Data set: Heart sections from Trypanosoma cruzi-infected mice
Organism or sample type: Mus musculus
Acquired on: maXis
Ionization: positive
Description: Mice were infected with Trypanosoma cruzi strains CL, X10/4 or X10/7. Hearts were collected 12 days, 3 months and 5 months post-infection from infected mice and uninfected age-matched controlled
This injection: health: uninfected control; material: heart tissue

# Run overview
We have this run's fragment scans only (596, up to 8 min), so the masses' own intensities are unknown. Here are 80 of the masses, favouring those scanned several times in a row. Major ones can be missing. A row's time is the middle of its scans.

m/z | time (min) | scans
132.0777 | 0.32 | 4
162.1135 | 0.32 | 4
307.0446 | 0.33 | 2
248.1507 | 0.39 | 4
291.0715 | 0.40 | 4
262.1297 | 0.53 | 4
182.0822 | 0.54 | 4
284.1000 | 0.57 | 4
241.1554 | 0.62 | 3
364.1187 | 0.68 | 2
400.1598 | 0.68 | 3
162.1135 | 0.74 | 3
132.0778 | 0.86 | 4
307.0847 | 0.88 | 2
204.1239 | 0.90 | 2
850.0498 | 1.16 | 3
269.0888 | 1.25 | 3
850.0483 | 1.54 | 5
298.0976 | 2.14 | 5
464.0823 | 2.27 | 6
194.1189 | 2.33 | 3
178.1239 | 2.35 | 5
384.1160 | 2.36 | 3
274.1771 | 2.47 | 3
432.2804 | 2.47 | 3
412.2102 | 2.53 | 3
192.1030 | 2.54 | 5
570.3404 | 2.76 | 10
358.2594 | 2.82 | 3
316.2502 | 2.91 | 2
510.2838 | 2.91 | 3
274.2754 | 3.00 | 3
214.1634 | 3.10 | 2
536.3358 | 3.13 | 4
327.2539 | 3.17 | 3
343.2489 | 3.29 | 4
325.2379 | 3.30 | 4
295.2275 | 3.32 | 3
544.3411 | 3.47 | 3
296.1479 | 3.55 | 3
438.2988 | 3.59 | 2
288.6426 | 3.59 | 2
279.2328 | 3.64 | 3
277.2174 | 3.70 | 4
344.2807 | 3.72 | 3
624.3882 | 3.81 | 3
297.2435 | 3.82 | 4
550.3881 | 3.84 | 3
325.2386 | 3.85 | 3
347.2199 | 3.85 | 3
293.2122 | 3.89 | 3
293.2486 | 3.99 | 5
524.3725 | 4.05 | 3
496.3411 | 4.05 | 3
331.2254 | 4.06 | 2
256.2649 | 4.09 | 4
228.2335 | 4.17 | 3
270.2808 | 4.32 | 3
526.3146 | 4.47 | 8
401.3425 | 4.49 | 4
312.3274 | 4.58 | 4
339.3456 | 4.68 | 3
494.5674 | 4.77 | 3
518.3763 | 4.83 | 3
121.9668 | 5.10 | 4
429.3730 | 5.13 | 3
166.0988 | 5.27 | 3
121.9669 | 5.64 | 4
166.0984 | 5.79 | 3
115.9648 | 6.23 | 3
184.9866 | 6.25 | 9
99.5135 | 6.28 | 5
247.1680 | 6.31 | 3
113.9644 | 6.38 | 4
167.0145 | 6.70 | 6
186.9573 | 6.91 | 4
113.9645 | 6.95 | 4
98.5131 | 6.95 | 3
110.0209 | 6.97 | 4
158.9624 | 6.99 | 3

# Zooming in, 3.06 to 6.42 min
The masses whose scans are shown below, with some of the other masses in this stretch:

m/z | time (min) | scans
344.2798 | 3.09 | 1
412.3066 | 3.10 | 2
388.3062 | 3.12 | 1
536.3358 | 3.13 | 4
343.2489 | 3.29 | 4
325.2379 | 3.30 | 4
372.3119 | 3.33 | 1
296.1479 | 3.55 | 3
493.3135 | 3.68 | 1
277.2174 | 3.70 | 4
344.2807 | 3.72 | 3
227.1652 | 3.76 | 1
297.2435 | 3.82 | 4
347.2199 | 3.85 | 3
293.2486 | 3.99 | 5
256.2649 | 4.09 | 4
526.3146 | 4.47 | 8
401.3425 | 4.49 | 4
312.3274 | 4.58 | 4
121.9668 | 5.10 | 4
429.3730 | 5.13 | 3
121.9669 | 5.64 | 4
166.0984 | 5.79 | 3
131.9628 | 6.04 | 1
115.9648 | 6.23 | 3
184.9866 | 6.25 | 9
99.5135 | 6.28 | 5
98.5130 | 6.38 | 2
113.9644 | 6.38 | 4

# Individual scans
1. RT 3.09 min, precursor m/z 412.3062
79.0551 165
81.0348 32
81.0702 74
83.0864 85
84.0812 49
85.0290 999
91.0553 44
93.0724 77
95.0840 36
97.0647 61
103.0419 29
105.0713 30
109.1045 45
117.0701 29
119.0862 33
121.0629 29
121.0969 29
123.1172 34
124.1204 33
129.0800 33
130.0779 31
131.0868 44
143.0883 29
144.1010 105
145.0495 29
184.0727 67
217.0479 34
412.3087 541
The ion is C23H42NO5+. Estimated probability 0.97.
Fragment ions:
m/z 79.0551 C6H7+
m/z 81.0702 C6H9+
m/z 83.0864 C6H11+
m/z 84.0812 C5H10N+
m/z 85.0290 C4H5O2+
m/z 91.0553 C7H7+
m/z 97.0647 C6H9O+
m/z 131.0868 C10H11+
m/z 412.3087 C23H42NO5+ precursor

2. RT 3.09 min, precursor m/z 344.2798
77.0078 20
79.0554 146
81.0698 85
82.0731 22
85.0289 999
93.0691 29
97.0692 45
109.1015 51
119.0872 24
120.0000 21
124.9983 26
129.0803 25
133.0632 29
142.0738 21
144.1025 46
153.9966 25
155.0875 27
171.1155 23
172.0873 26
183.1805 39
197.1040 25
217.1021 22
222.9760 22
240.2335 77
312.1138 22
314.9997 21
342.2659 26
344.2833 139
The ion is C19H38NO4+. Estimated probability 0.99. Likely class: Fatty Acyls.
Fragment ions:
m/z 79.0554 C6H7+
m/z 81.0698 C6H9+
m/z 85.0289 C4H5O2+
m/z 109.1015 C8H13+
m/z 144.1025 C7H14NO2+
m/z 240.2335 C15H30NO+
m/z 344.2833 C19H38NO4+ precursor

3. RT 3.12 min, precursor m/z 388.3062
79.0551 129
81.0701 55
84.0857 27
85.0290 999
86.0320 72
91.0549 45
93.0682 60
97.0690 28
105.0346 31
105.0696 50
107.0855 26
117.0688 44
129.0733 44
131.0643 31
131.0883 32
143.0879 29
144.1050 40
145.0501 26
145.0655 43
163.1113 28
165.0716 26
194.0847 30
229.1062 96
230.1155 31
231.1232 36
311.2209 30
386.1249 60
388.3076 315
The ion is C21H42NO5+. Estimated probability 0.92.
Fragment ions:
m/z 79.0551 C6H7+
m/z 81.0701 C6H9+
m/z 85.0290 C4H5O2+
m/z 91.0549 C7H7+
m/z 105.0696 C8H9+
m/z 145.0655 C10H9O+
m/z 388.3076 C21H42NO5+ precursor

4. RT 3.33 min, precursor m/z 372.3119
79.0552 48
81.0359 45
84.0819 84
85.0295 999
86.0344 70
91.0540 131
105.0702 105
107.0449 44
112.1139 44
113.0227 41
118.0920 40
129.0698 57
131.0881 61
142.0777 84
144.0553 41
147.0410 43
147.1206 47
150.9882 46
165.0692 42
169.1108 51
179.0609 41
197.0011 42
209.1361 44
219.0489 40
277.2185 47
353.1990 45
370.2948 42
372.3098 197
The ion is C21H42NO4+. Estimated probability 0.93.
Fragment ions:
m/z 79.0552 C6H7+
m/z 84.0819 C5H10N+
m/z 85.0295 C4H5O2+
m/z 91.0540 C7H7+
m/z 105.0702 C8H9+
m/z 112.1139 C7H14N+
m/z 129.0698 C10H9+
m/z 277.2185 C18H29O2+
m/z 372.3098 C21H42NO4+ precursor

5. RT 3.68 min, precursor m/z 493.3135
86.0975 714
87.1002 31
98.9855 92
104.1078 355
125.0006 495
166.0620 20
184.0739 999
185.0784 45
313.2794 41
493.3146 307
Fragments with one fitting formula: 104.1078 C5H14NO+, 86.0975 C5H12N+. Often a marker: 104.1078 (choline); isomers are possible. No formula scored well. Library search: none.

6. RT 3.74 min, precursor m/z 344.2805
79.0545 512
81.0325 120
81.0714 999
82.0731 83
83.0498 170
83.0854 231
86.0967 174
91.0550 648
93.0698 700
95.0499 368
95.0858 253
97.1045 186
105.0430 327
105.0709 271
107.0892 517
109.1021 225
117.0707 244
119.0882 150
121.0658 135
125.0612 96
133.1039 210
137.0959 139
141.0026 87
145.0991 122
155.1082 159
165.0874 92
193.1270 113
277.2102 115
The ion is C19H38NO4+. Estimated probability 0.92.
Fragment ions:
m/z 79.0545 C6H7+
m/z 81.0714 C6H9+
m/z 83.0498 C5H7O+
m/z 83.0854 C6H11+
m/z 91.0550 C7H7+
m/z 93.0698 C7H9+
m/z 95.0499 C6H7O+
m/z 95.0858 C7H11+
m/z 105.0709 C8H9+
m/z 109.1021 C8H13+
m/z 117.0707 C9H9+
m/z 121.0658 C8H9O+
m/z 125.0612 C7H9O2+
m/z 155.1082 C9H15O2+

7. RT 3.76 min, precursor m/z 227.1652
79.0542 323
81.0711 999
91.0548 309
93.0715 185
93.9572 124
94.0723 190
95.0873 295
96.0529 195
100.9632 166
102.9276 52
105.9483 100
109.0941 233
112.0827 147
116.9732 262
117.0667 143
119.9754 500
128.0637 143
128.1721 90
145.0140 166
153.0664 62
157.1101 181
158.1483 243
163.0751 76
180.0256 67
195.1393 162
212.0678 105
Ion formula probably C13H23O3+. Much of the strong signal is not assigned to this ion.

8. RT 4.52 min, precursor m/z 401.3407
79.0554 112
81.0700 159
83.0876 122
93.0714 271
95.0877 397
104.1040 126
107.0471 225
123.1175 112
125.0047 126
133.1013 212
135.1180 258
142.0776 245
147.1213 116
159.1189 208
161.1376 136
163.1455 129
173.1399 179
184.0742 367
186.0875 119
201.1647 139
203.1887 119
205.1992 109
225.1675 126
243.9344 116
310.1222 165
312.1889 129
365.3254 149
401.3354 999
Fragments with one fitting formula: 173.1399 C7H17N4O+, 159.1189 C12H15+, 135.1180 C10H15+, 123.1175 C9H15+, 93.0714 C7H9+, 81.0700 C6H9+, 79.0554 C6H7+. No formula scored well. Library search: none.

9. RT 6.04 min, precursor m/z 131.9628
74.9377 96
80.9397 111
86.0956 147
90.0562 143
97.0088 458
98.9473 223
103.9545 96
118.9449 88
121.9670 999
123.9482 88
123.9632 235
Reads as inorganic or metal-containing ion. This scan alone may not settle the call. Estimated probability 0.54.

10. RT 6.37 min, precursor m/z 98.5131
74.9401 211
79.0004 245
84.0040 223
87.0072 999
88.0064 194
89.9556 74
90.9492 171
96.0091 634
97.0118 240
No formula scored well. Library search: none.

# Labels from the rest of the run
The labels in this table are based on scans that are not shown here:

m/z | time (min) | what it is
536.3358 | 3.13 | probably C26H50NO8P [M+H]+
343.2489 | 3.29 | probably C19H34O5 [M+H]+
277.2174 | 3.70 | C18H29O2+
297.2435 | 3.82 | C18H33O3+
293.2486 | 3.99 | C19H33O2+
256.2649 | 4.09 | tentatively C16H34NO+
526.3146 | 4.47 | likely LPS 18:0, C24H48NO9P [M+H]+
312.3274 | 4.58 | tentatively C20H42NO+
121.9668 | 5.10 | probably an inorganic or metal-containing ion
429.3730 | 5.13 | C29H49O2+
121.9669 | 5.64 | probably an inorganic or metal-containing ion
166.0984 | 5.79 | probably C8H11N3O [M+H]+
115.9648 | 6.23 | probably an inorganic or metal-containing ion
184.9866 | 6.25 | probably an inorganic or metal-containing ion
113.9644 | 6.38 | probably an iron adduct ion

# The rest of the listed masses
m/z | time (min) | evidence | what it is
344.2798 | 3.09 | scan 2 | C19H38NO4+
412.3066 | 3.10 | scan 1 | C23H42NO5+
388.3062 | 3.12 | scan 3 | C21H42NO5+
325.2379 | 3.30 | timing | probably [M+H-H2O]+ of the molecule that gives 343.2489 (C19H34O5)
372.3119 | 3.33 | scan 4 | C21H42NO4+
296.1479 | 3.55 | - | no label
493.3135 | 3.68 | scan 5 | no label
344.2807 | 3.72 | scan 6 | C19H38NO4+
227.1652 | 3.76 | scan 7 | tentatively C13H23O3+ (the spectrum may be mixed)
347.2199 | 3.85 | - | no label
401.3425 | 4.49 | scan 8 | no label
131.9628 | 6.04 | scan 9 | probably an inorganic or metal-containing ion
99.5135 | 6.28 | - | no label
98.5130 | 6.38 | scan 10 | no label

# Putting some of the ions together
- At 3.29 min, 2 masses probably come from one molecule, C19H34O5: 343.2489 [M+H]+ and 325.2379 [M+H-H2O]+.